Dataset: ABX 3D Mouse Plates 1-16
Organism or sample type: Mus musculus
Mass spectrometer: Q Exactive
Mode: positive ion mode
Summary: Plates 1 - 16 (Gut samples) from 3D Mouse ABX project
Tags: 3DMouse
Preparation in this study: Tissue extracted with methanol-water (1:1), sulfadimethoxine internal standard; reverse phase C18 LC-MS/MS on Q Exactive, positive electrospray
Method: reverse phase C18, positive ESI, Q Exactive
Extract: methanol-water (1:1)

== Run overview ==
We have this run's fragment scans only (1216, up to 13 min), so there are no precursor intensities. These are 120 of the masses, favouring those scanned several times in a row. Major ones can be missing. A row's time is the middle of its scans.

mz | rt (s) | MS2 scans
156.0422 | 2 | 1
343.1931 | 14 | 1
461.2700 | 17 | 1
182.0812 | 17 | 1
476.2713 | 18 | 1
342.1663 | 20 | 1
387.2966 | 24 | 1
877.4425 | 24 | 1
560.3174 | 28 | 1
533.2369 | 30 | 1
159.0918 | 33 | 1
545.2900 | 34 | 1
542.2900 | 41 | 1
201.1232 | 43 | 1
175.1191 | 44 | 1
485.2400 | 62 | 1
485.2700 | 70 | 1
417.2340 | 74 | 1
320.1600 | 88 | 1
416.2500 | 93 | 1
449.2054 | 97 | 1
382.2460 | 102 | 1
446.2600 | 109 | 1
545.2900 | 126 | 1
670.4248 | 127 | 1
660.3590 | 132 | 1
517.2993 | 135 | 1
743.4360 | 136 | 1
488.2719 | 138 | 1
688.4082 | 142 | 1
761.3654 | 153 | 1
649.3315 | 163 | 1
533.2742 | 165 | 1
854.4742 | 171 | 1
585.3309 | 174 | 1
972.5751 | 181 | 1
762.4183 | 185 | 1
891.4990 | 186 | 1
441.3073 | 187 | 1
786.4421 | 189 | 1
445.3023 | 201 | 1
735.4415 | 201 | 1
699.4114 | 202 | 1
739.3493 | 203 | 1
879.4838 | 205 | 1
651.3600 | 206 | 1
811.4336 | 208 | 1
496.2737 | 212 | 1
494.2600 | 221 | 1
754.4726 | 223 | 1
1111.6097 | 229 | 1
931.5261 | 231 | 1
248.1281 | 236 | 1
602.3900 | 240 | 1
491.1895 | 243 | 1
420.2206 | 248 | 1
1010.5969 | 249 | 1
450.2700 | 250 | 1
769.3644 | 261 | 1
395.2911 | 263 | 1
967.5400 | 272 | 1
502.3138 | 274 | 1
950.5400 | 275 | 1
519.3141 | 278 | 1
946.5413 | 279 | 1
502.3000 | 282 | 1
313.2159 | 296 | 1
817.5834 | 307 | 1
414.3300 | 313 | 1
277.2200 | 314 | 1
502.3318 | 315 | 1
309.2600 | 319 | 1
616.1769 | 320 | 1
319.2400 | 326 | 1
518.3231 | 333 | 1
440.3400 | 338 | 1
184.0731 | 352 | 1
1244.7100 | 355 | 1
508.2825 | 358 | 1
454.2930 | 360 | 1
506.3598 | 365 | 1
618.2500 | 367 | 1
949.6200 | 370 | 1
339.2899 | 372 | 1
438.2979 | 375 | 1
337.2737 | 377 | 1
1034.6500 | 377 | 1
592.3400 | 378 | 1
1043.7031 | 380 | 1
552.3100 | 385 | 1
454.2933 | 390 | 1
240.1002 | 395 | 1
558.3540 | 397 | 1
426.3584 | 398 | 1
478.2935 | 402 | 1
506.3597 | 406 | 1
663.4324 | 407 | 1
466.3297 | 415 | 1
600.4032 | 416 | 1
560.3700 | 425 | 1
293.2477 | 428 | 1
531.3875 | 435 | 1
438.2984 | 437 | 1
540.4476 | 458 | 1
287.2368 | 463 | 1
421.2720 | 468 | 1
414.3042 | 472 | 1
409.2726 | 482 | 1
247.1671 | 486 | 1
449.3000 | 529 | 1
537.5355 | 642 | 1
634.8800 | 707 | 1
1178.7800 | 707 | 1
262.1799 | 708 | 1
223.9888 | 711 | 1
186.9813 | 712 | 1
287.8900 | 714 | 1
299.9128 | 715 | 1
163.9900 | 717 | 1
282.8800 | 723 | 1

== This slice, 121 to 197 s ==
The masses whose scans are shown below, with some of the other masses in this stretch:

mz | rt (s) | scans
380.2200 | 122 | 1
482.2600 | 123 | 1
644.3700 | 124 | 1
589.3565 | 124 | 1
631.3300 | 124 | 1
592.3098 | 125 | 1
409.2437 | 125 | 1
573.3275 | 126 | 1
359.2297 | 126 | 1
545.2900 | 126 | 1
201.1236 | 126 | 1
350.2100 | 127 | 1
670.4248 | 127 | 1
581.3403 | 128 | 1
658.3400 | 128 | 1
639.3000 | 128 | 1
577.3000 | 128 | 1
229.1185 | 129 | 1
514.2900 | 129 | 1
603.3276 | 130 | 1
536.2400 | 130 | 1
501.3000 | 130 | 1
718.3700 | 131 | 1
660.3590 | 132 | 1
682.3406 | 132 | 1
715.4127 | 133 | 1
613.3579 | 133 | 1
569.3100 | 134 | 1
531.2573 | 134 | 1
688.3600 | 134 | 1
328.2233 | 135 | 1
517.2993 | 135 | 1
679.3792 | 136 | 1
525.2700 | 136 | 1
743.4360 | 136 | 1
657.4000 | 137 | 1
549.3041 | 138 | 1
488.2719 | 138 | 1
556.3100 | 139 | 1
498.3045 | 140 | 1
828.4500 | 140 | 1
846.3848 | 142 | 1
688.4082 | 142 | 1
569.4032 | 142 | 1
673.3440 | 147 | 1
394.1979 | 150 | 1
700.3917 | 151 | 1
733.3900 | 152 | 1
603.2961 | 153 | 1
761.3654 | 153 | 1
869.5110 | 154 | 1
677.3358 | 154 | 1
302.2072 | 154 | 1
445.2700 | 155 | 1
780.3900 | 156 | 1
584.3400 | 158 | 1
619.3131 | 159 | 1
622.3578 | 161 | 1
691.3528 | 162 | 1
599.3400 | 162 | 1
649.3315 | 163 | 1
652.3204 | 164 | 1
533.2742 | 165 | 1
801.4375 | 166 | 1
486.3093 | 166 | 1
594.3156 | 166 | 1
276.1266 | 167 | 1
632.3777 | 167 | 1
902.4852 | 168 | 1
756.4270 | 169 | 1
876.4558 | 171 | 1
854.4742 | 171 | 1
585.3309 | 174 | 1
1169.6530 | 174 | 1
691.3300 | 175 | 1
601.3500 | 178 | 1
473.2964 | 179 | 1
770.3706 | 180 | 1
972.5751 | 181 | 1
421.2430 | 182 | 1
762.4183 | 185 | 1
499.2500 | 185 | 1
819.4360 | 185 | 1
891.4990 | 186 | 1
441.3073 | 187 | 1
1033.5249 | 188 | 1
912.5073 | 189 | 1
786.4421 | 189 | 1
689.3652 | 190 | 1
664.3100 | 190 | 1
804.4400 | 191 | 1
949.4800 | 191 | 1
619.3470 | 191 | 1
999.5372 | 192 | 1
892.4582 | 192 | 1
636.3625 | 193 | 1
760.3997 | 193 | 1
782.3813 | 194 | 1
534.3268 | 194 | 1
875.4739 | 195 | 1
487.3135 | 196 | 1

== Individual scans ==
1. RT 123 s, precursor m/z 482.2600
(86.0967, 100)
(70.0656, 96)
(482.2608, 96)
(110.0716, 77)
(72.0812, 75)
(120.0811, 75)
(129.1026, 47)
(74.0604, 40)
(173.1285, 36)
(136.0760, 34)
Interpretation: Ion C20H37N5NaO7+, likely [M+Na]+ of C20H37N5O7; structure open. Another ion of the same compound would help confirm this.
Peaks:
  482.2608 C20H37N5NaO7+ precursor
  173.1285 C8H17N2O2+
  136.0760 C8H10NO+
  120.0811 C8H10N+
  110.0716 C5H8N3+
  86.0967 C5H12N+
  74.0604 C3H8NO+
  72.0812 C4H10N+
  70.0656 C4H8N+

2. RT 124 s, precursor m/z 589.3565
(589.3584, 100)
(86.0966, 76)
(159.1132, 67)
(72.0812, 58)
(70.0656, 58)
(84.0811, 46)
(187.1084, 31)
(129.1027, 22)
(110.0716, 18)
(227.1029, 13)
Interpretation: Low-mass fragments fit 159.1132 C7H15N2O2+, 86.0966 C5H12N+, 84.0811 C5H10N+, 72.0812 C4H10N+, 70.0656 C4H8N+. Possible markers: 86.0966 (leucine or isoleucine immonium), 84.0811 (lysine or pipecolate immonium), 70.0656 (proline immonium). Ranked ion formulas (unconfirmed): C26H49N6O9+ 0.15.

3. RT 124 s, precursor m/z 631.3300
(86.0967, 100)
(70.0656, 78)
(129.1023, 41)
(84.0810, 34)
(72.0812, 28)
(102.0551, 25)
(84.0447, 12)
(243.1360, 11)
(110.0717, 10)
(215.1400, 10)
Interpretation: Ion C27H47N6O11+, likely [M+H]+ of C27H46N6O11; structure open. A better scan would help confirm this.
Peaks:
  243.1360 C12H15N6+
  215.1400 C10H19N2O3+
  110.0717 C5H8N3+
  102.0551 C4H8NO2+
  86.0967 C5H12N+
  84.0810 C5H10N+
  84.0447 C4H6NO+
  72.0812 C4H10N+
  70.0656 C4H8N+

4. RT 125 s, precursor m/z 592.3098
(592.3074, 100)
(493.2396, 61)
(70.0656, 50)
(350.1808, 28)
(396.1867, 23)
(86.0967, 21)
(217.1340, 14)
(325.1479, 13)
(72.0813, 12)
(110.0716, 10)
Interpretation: Ion formula probably C25H43N7NaO8+.
Peaks:
  592.3074 C25H43N7NaO8+ precursor
  217.1340 C13H17N2O+
  110.0716 C5H8N3+
  86.0967 C5H12N+
  72.0813 C4H10N+
  70.0656 C4H8N+

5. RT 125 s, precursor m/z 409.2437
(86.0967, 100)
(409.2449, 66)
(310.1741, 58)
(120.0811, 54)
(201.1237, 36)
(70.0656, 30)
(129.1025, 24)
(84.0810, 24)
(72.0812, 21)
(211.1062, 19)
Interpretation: Low-mass fragments fit 120.0811 C8H10N+, 86.0967 C5H12N+, 84.0810 C5H10N+, 72.0812 C4H10N+, 70.0656 C4H8N+. Possible markers: 120.0811 (phenylalanine immonium), 86.0967 (leucine or isoleucine immonium), 84.0810 (lysine or pipecolate immonium).

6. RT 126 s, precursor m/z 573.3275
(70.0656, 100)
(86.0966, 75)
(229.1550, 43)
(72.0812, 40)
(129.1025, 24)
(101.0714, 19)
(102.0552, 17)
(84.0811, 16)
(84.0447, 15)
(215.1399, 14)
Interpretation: Ion formula probably C25H45N6O9+. A better scan would help confirm this.
Peaks:
  229.1550 C11H21N2O3+
  215.1399 C10H19N2O3+
  102.0552 C4H8NO2+
  101.0714 C4H9N2O+
  86.0966 C5H12N+
  84.0811 C5H10N+
  84.0447 C4H6NO+
  72.0812 C4H10N+
  70.0656 C4H8N+

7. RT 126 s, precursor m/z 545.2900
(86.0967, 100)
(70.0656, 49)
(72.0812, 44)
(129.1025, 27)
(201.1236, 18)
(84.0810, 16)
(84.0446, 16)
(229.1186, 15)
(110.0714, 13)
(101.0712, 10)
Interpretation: Low-mass fragments fit 110.0714 C5H8N3+, 101.0712 C4H9N2O+, 86.0967 C5H12N+, 84.0810 C5H10N+, 84.0446 C4H6NO+, 72.0812 C4H10N+, 70.0656 C4H8N+. Possible markers: 86.0967 (leucine or isoleucine immonium), 84.0810 (lysine or pipecolate immonium), 84.0446 (glutamate or glutamine fragment).

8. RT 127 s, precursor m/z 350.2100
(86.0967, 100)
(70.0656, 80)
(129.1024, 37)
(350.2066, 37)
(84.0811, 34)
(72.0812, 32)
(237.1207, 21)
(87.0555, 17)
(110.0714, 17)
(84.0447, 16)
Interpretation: Low-mass fragments fit 110.0714 C5H8N3+, 87.0555 C3H7N2O+, 86.0967 C5H12N+, 84.0811 C5H10N+, 84.0447 C4H6NO+, 72.0812 C4H10N+, 70.0656 C4H8N+. Possible markers: 110.0714 (histidine immonium), 86.0967 (leucine or isoleucine immonium), 84.0811 (lysine or pipecolate immonium).

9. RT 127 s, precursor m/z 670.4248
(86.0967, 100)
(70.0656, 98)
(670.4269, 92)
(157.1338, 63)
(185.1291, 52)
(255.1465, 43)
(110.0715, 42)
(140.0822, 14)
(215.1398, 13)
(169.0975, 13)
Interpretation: Ion formula probably C30H56N9O8+.
Peaks:
  670.4269 C30H56N9O8+ precursor
  255.1465 C11H19N4O3+
  215.1398 C10H19N2O3+
  185.1291 C9H17N2O2+
  169.0975 C8H13N2O2+
  157.1338 C8H17N2O+
  140.0822 C6H10N3O+
  110.0715 C5H8N3+
  86.0967 C5H12N+
  70.0656 C4H8N+

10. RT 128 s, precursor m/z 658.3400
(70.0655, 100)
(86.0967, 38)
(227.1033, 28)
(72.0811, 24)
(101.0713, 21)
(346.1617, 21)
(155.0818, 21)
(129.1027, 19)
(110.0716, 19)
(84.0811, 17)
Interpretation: Ion formula probably C28H48N7O11+. Another ion of the same compound would help confirm this.
Peaks:
  155.0818 C7H11N2O2+
  110.0716 C5H8N3+
  101.0713 C4H9N2O+
  86.0967 C5H12N+
  84.0811 C5H10N+
  72.0811 C4H10N+
  70.0655 C4H8N+

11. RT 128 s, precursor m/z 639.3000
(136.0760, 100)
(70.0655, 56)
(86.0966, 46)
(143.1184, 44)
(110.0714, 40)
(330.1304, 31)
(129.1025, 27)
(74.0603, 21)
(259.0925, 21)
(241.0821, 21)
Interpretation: Ion formula probably C28H43N6O11+.
Peaks:
  330.1304 C13H20N3O7+
  259.0925 C10H15N2O6+
  241.0821 C10H13N2O5+
  143.1184 C7H15N2O+
  136.0760 C8H10NO+
  110.0714 C5H8N3+
  86.0966 C5H12N+
  74.0603 C3H8NO+
  70.0655 C4H8N+

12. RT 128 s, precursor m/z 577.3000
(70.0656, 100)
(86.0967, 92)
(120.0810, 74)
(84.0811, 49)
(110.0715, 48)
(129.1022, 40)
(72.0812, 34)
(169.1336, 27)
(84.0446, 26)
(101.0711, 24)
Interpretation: Low-mass fragments fit 120.0810 C8H10N+, 110.0715 C5H8N3+, 101.0711 C4H9N2O+, 86.0967 C5H12N+, 84.0811 C5H10N+, 84.0446 C4H6NO+, 72.0812 C4H10N+, 70.0656 C4H8N+. Possible markers: 120.0810 (phenylalanine immonium), 110.0715 (histidine immonium), 86.0967 (leucine or isoleucine immonium).

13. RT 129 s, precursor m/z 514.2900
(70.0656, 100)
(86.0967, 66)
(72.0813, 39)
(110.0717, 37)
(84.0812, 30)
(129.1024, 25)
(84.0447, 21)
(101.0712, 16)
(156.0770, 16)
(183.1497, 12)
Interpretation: Ion formula probably C23H40N5O8+. A better scan would help confirm this.
Candidates for C23H39N5O8 [M+H]+, with the chance of each:
  CCC(C)C(NC(=O)C1CCCN1C(=O)CNC(=O)C(N)C(C)C)C(=O)NC(CCC(=O)O)C(=O)O (in silico): 0.10
  other: 0.90
Peaks:
  183.1497 C10H19N2O+
  156.0770 C6H10N3O2+
  110.0717 C5H8N3+
  101.0712 C4H9N2O+
  86.0967 C5H12N+
  84.0812 C5H10N+
  84.0447 C4H6NO+
  72.0813 C4H10N+
  70.0656 C4H8N+

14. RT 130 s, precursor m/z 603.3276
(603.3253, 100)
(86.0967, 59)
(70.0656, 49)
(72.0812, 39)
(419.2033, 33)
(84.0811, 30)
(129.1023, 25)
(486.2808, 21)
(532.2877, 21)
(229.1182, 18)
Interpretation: Low-mass fragments fit 86.0967 C5H12N+, 84.0811 C5H10N+, 72.0812 C4H10N+, 70.0656 C4H8N+. Possible markers: 86.0967 (leucine or isoleucine immonium), 84.0811 (lysine or pipecolate immonium), 70.0656 (proline immonium).

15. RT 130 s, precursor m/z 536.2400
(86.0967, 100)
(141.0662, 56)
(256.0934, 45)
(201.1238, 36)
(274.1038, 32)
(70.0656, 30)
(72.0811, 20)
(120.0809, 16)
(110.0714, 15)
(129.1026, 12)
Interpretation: Ion C21H38N5O9S+, likely [M+H]+ of C21H37N5O9S; structure open.
Candidates for C21H37N5O9S [M+H]+, with the chance of each:
  CCC(C)C(NC(=O)C(CC(=O)O)NC(=O)C(NC(=O)CN)C(C)O)C(=O)NC(CCSC)C(=O)O (in silico): 0.16
  other: 0.84
Peaks:
  274.1038 C10H16N3O6+
  256.0934 C10H14N3O5+
  201.1238 C9H17N2O3+
  141.0662 C6H9N2O2+
  120.0809 C8H10N+
  110.0714 C5H8N3+
  86.0967 C5H12N+
  72.0811 C4H10N+
  70.0656 C4H8N+

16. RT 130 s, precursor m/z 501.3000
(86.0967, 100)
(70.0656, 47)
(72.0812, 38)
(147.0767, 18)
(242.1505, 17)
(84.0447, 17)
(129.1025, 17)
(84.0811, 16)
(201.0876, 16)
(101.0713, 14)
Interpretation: Low-mass fragments fit 147.0767 C5H11N2O3+, 101.0713 C4H9N2O+, 86.0967 C5H12N+, 84.0811 C5H10N+, 84.0447 C4H6NO+, 72.0812 C4H10N+, 70.0656 C4H8N+. Possible markers: 86.0967 (leucine or isoleucine immonium), 84.0811 (lysine or pipecolate immonium), 84.0447 (glutamate or glutamine fragment). Ranked ion formulas (unconfirmed): C25H45N2O6S+ 0.32.

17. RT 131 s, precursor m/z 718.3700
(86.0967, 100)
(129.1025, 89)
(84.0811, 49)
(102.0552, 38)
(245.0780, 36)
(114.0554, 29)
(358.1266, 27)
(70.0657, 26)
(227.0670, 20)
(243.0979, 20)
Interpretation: Low-mass fragments fit 114.0554 C5H8NO2+, 102.0552 C4H8NO2+, 86.0967 C5H12N+, 84.0811 C5H10N+, 70.0657 C4H8N+. Possible markers: 86.0967 (leucine or isoleucine immonium), 84.0811 (lysine or pipecolate immonium), 70.0657 (proline immonium).

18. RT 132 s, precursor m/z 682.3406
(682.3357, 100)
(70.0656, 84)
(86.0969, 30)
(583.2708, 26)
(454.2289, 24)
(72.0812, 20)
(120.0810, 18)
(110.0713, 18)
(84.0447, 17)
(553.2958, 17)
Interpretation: Ion C28H49N7NaO11+, likely [M+Na]+ of C28H49N7O11; structure open. Likely class: Carboxylic acids and derivatives. Another ion of the same compound would help confirm this.
Peaks:
  682.3357 C28H49N7NaO11+ precursor
  553.2958 C23H42N6NaO8+
  120.0810 C8H10N+
  110.0713 C5H8N3+
  86.0969 C5H12N+
  84.0447 C4H6NO+
  72.0812 C4H10N+
  70.0656 C4H8N+

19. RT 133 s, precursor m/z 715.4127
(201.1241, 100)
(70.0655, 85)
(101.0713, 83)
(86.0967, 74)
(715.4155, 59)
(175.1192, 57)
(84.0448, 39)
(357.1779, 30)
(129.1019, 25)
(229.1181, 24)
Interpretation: Low-mass fragments fit 101.0713 C4H9N2O+, 86.0967 C5H12N+, 84.0448 C4H6NO+, 70.0655 C4H8N+. Possible markers: 86.0967 (leucine or isoleucine immonium), 84.0448 (glutamate or glutamine fragment), 70.0655 (proline immonium).

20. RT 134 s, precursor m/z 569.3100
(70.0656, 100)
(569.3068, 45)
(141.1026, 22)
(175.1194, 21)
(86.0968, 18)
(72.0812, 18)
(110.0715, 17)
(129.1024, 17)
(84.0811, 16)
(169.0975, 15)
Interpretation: Low-mass fragments fit 169.0975 C8H13N2O2+, 141.1026 C7H13N2O+, 110.0715 C5H8N3+, 86.0968 C5H12N+, 84.0811 C5H10N+, 72.0812 C4H10N+, 70.0656 C4H8N+. Possible markers: 110.0715 (histidine immonium), 86.0968 (leucine or isoleucine immonium), 84.0811 (lysine or pipecolate immonium).

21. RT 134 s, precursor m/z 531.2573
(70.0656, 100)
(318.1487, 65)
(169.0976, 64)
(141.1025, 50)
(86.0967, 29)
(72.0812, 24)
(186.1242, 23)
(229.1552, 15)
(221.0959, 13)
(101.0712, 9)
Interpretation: Ion formula probably C22H39N6O7S+.
Candidates for C22H38N6O7S [M+H]+, with the chance of each:
  CSCCC(NC(=O)C(C)NC(=O)C1CCCN1C(=O)C(NC(=O)C(N)CC(N)=O)C(C)C)C(=O)O (in silico): 0.17
  other: 0.83
Peaks:
  229.1552 C11H21N2O3+
  186.1242 C8H16N3O2+
  169.0976 C8H13N2O2+
  141.1025 C7H13N2O+
  101.0712 C4H9N2O+
  86.0967 C5H12N+
  72.0812 C4H10N+
  70.0656 C4H8N+

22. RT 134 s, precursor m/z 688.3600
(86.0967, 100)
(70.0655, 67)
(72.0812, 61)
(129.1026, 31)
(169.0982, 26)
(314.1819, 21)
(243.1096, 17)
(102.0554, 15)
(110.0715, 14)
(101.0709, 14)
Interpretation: Low-mass fragments fit 110.0715 C5H8N3+, 102.0554 C4H8NO2+, 101.0709 C4H9N2O+, 86.0967 C5H12N+, 72.0812 C4H10N+, 70.0655 C4H8N+. Possible markers: 86.0967 (leucine or isoleucine immonium), 70.0655 (proline immonium).

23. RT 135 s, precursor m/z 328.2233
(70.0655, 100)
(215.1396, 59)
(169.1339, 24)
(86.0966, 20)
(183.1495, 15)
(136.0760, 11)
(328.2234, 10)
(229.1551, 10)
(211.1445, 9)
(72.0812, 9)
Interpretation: Ion C16H30N3O4+, likely [M+H]+ of C16H29N3O4; structure open.
Candidates for C16H29N3O4 [M+H]+, with the chance of each:
  Ile-Pro-Val, CCC(C)C(N)C(=O)N1CCCC1C(=O)NC(C(=O)O)C(C)C: 0.28
  Leu-Pro-Val, CC(C)CC(N)C(=O)N1CCCC1C(=O)NC(C(=O)O)C(C)C: 0.10
  CCC(C)C(NC(=O)C1CCCN1C(=O)C(N)C(C)C)C(=O)O: 0.03
  other: 0.59
Peaks:
  328.2234 C16H30N3O4+ precursor
  229.1551 C11H21N2O3+ (loss of C5H9NO)
  215.1396 C10H19N2O3+
  211.1445 C11H19N2O2+
  183.1495 C10H19N2O+
  169.1339 C9H17N2O+
  136.0760 C8H10NO+
  86.0966 C5H12N+
  72.0812 C4H10N+
  70.0655 C4H8N+

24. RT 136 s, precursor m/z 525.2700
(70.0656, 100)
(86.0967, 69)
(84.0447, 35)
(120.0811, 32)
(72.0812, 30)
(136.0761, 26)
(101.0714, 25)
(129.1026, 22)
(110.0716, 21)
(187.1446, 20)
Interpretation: Low-mass fragments fit 136.0761 C8H10NO+, 120.0811 C8H10N+, 110.0716 C5H8N3+, 101.0714 C4H9N2O+, 86.0967 C5H12N+, 84.0447 C4H6NO+, 72.0812 C4H10N+, 70.0656 C4H8N+. Possible markers: 136.0761 (tyrosine immonium), 120.0811 (phenylalanine immonium), 110.0716 (histidine immonium).

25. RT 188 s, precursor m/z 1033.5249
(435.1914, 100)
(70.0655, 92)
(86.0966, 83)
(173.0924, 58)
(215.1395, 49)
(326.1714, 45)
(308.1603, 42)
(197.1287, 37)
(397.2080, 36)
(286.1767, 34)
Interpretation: Low-mass fragments fit 173.0924 C7H13N2O3+, 86.0966 C5H12N+, 70.0655 C4H8N+. Possible markers: 86.0966 (leucine or isoleucine immonium), 70.0655 (proline immonium).

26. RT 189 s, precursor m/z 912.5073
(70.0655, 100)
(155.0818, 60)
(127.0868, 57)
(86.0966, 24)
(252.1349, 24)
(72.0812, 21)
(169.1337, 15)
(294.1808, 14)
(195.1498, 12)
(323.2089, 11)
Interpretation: Low-mass fragments fit 155.0818 C7H11N2O2+, 127.0868 C6H11N2O+, 86.0966 C5H12N+, 72.0812 C4H10N+, 70.0655 C4H8N+. Possible markers: 86.0966 (leucine or isoleucine immonium), 70.0655 (proline immonium).

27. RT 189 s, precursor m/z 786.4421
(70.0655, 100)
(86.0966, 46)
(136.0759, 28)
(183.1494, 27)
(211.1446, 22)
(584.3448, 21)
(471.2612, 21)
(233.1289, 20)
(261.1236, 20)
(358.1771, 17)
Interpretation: Ion C39H60N7O10+, likely [M+H]+ of C39H59N7O10; structure open.
Peaks:
  261.1236 C14H17N2O3+
  233.1289 C13H17N2O2+
  211.1446 C11H19N2O2+
  183.1494 C10H19N2O+
  136.0759 C8H10NO+
  86.0966 C5H12N+
  70.0655 C4H8N+

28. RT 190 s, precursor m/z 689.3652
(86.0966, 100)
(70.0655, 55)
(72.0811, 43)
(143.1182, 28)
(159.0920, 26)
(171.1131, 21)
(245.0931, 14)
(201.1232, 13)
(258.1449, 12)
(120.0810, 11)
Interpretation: Ion formula probably C32H49N8O9+.
Peaks:
  258.1449 C11H20N3O4+
  245.0931 C13H13N2O3+
  201.1232 C9H17N2O3+
  171.1131 C8H15N2O2+
  159.0920 C10H11N2+
  143.1182 C7H15N2O+
  120.0810 C8H10N+
  86.0966 C5H12N+
  72.0811 C4H10N+
  70.0655 C4H8N+

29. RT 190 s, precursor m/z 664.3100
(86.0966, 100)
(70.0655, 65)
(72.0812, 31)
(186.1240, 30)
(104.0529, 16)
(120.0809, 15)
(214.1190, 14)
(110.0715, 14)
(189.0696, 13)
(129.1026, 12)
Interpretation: Ion C33H42N7O8+, likely [M+H]+ of C33H41N7O8; structure open. Likely class: Polypeptides. A better scan would help confirm this.
Candidates for C33H41N7O8 [M+H]+, with the chance of each:
  CC(O)C(N)C(=O)NC(Cc1ccc(O)cc1)C(=O)NC(Cc1ccccc1)C(=O)N1CCCC1C(=O)NC(Cc1cnc[nH]1)C(=O)O (in silico): 0.17
  other: 0.83
Peaks:
  214.1190 C9H16N3O3+
  189.0696 C15H9+
  186.1240 C8H16N3O2+
  120.0809 C8H10N+
  110.0715 C5H8N3+
  86.0966 C5H12N+
  72.0812 C4H10N+
  70.0655 C4H8N+

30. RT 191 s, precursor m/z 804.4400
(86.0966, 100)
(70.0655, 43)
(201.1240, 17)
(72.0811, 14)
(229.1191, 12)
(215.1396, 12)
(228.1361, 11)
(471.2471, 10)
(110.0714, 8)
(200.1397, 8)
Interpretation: Low-mass fragments fit 110.0714 C5H8N3+, 86.0966 C5H12N+, 72.0811 C4H10N+, 70.0655 C4H8N+. Possible markers: 86.0966 (leucine or isoleucine immonium), 70.0655 (proline immonium).

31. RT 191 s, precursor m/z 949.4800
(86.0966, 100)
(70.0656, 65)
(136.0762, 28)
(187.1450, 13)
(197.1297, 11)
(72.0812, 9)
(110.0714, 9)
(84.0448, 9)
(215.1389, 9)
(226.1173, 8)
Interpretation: Low-mass fragments fit 136.0762 C8H10NO+, 110.0714 C5H8N3+, 86.0966 C5H12N+, 84.0448 C4H6NO+, 72.0812 C4H10N+, 70.0656 C4H8N+. Possible markers: 136.0762 (tyrosine immonium), 86.0966 (leucine or isoleucine immonium), 70.0656 (proline immonium).

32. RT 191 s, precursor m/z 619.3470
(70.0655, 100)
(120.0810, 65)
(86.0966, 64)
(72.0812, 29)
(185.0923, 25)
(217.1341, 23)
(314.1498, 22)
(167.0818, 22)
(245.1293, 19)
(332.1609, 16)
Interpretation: Ion C30H47N6O8+, likely [M+H]+ of C30H46N6O8; structure open.
Candidates for C30H46N6O8 [M+H]+, with the chance of each:
  CC(C)CC(NC(=O)C(CO)NC(=O)C1CCCN1C(=O)C(N)Cc1ccccc1)C(=O)NC(C(=O)NCC(=O)O)C(C)C (in silico): 0.10
  CCC(C)C(NC(=O)C(CO)NC(=O)C1CCCN1C(=O)C(N)Cc1ccccc1)C(=O)NC(C(=O)NCC(=O)O)C(C)C (in silico): 0.03
  other: 0.87
Peaks:
  332.1609 C17H22N3O4+
  314.1498 C17H20N3O3+
  245.1293 C14H17N2O2+
  217.1341 C13H17N2O+
  185.0923 C8H13N2O3+
  167.0818 C8H11N2O2+
  120.0810 C8H10N+
  86.0966 C5H12N+
  72.0812 C4H10N+
  70.0655 C4H8N+

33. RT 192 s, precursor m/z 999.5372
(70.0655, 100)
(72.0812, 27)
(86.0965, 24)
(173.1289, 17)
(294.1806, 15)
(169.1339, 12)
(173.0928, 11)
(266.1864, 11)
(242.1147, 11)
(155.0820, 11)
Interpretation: Low-mass fragments fit 173.1289 C8H17N2O2+, 169.1339 C9H17N2O+, 155.0820 C7H11N2O2+, 86.0965 C5H12N+, 72.0812 C4H10N+, 70.0655 C4H8N+. Possible markers: 86.0965 (leucine or isoleucine immonium), 70.0655 (proline immonium).

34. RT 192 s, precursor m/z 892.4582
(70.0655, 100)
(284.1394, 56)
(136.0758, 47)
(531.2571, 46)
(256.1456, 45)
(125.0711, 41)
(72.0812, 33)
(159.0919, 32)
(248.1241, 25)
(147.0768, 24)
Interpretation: Likely CC(C)C(N)C(=O)NC(C(=O)NC(Cc1ccc(O)cc1)C(=O)N1CCCC1C(=O)NC(Cc1c[nH]c2ccccc12)C(=O)NC(C(=O)NC(CCC(N)=O)C(=O)O)C(C)O)C(C)C or a close isomer (C44H61N9O11, [M+H]+).
Peaks:
  284.1394 C16H18N3O2+
  256.1456 C15H18N3O+
  248.1241 C9H18N3O5+
  159.0919 C10H11N2+
  147.0768 C5H11N2O3+
  136.0758 C8H10NO+
  125.0711 C6H9N2O+
  72.0812 C4H10N+
  70.0655 C4H8N+

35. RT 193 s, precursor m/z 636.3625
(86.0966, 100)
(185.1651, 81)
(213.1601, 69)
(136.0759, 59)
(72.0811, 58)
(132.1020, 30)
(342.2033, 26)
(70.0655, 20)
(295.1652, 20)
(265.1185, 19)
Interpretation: Ion C31H50N5O9+, likely [M+H]+ of C31H49N5O9; structure open.
Peaks:
  342.2033 C16H28N3O5+
  295.1652 C15H23N2O4+
  265.1185 C13H17N2O4+
  213.1601 C11H21N2O2+
  185.1651 C10H21N2O+
  136.0759 C8H10NO+
  132.1020 C6H14NO2+
  86.0966 C5H12N+
  72.0811 C4H10N+
  70.0655 C4H8N+

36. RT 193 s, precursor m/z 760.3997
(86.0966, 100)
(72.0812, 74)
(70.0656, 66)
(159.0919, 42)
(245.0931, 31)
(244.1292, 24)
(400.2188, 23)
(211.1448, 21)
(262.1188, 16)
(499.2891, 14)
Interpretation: Ion C35H54N9O10+, likely [M+H]+ of C35H53N9O10; structure open. Likely class: Polypeptides.
Peaks:
  262.1188 C13H16N3O3+
  245.0931 C13H13N2O3+
  244.1292 C10H18N3O4+
  211.1448 C11H19N2O2+
  159.0919 C10H11N2+
  86.0966 C5H12N+
  72.0812 C4H10N+
  70.0656 C4H8N+

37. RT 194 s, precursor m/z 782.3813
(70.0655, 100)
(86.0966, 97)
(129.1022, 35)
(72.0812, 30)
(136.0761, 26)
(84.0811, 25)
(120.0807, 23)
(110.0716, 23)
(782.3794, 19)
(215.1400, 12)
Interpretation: Comes out with scan 36, and the two masses fit one molecule, C35H53N9O10, as [M+H]+ there and [M+Na]+ here. So this ion is probably C35H53N9NaO10+.
Peaks:
  782.3794 C35H53N9NaO10+ precursor
  136.0761 C8H10NO+
  120.0807 C8H10N+
  110.0716 C5H8N3+
  86.0966 C5H12N+
  84.0811 C5H10N+
  72.0812 C4H10N+
  70.0655 C4H8N+

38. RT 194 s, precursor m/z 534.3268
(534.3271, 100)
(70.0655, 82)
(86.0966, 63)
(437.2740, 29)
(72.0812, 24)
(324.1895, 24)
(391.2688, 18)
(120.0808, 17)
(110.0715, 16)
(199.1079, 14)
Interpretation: Ion C25H45N5NaO6+, likely [M+Na]+ of C25H45N5O6; structure open. Another ion of the same compound would help confirm this.
Peaks:
  534.3271 C25H45N5NaO6+ precursor
  437.2740 C20H38N4NaO5+ (loss of C5H7NO)
  391.2688 C19H36N4NaO3+
  199.1079 C9H15N2O3+
  120.0808 C8H10N+
  110.0715 C5H8N3+
  86.0966 C5H12N+
  72.0812 C4H10N+
  70.0655 C4H8N+

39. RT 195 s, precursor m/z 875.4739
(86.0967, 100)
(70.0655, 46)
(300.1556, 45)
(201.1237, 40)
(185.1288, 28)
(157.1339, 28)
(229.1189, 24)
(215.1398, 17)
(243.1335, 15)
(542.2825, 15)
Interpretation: Ion formula probably C50H63N6O8+. Another ion of the same compound would help confirm this.
Peaks:
  542.2825 C36H36N3O2+
  300.1556 C13H22N3O5+
  243.1335 C11H19N2O4+
  229.1189 C10H17N2O4+
  215.1398 C10H19N2O3+
  201.1237 C9H17N2O3+
  185.1288 C9H17N2O2+
  157.1339 C8H17N2O+
  86.0967 C5H12N+
  70.0655 C4H8N+

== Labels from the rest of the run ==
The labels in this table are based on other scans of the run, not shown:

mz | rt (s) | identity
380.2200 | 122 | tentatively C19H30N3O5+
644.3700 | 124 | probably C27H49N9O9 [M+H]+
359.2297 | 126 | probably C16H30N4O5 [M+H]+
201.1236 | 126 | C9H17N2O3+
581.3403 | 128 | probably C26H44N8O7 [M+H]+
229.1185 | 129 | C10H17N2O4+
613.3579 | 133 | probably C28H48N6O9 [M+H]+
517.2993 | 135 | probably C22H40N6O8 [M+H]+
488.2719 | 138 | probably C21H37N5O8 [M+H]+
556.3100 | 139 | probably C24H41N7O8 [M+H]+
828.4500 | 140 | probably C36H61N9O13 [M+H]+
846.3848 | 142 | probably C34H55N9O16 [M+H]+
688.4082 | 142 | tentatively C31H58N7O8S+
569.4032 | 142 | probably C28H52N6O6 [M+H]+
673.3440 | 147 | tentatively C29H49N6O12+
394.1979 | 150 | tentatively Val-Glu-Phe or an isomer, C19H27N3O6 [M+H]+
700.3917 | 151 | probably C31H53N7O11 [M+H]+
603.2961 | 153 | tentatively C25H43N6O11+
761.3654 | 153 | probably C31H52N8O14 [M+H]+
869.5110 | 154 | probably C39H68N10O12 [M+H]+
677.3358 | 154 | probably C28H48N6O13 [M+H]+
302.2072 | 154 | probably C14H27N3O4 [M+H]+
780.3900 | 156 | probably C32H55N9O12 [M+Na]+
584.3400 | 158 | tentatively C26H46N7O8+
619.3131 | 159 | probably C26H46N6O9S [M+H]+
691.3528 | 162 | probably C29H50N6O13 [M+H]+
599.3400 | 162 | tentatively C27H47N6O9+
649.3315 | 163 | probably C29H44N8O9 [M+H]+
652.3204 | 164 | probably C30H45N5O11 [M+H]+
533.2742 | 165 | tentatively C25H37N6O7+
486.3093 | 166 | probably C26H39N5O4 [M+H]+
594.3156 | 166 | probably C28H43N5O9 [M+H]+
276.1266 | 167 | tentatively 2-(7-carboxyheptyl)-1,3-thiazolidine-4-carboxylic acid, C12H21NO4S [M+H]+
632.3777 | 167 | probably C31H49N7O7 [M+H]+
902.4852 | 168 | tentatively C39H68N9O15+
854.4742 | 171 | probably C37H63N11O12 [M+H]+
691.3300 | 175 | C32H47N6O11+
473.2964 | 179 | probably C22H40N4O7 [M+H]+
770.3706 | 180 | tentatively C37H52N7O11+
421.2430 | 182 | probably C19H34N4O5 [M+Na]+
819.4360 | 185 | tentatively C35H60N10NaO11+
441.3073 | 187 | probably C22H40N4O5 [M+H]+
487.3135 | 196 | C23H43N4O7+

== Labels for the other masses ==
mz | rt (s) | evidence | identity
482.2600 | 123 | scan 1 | probably C20H37N5O7 [M+Na]+
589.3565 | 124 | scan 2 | unknown
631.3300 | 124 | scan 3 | probably C27H46N6O11 [M+H]+
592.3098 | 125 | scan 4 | tentatively C25H43N7NaO8+
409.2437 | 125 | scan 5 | unknown
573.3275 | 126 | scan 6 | tentatively C25H45N6O9+
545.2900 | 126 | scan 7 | unknown
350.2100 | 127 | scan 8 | unknown
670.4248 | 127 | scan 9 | tentatively C30H56N9O8+
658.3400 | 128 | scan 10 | tentatively C28H48N7O11+
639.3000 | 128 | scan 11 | tentatively C28H43N6O11+
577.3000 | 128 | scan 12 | unknown
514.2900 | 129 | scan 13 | tentatively C23H40N5O8+
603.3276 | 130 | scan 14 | unknown
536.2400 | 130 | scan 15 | probably C21H37N5O9S [M+H]+
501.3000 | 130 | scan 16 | unknown
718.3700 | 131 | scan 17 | unknown
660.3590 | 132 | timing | probably [M+H]+ of the molecule that gives 682.3406 (C28H49N7O11)
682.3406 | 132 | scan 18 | probably C28H49N7O11 [M+Na]+
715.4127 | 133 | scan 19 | unknown
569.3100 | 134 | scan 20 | unknown
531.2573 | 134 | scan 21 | tentatively C22H39N6O7S+
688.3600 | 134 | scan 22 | unknown
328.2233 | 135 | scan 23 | probably C16H29N3O4 [M+H]+
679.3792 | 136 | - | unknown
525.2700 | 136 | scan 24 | unknown
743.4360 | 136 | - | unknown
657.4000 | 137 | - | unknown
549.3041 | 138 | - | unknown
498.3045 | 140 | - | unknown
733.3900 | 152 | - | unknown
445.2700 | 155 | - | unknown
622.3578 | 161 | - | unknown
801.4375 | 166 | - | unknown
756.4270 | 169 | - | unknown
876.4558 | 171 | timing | probably [M+Na]+ of the molecule that gives 854.4742 (C37H63N11O12)
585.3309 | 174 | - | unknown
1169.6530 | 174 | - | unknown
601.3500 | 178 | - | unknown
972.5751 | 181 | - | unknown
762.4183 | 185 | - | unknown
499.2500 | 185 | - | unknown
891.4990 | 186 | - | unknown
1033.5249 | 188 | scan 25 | unknown
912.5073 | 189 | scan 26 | unknown
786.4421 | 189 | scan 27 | probably C39H59N7O10 [M+H]+
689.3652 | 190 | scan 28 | tentatively C32H49N8O9+
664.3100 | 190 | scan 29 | probably C33H41N7O8 [M+H]+
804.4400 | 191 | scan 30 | unknown
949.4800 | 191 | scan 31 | unknown
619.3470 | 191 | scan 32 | probably C30H46N6O8 [M+H]+
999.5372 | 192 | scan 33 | unknown
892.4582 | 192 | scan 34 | likely CC(C)C(N)C(=O)NC(C(=O)NC(Cc1ccc(O)cc1)C(=O)N1CCCC1C(=O)NC(Cc1c[nH]c2ccccc12)C(=O)NC(C(=O)NC(CCC(N)=O)C(=O)O)C(C)O)C(C)C or an isomer, C44H61N9O11 [M+H]+
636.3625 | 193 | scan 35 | probably C31H49N5O9 [M+H]+
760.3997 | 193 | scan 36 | probably C35H53N9O10 [M+H]+
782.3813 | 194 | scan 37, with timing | probably [M+Na]+ of the molecule that gives 760.3997 (C35H53N9O10)
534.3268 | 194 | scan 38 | probably C25H45N5O6 [M+Na]+
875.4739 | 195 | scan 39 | tentatively C50H63N6O8+

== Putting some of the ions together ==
- At 132 s, 2 masses probably come from one molecule, C28H49N7O11: 682.3406 [M+Na]+ and 660.3590 [M+H]+.
- At 171 s, 2 masses probably come from one molecule, C37H63N11O12: 854.4742 [M+H]+ and 876.4558 [M+Na]+.
- At 193 s, 2 masses probably come from one molecule, C35H53N9O10: 760.3997 [M+H]+ and 782.3813 [M+Na]+.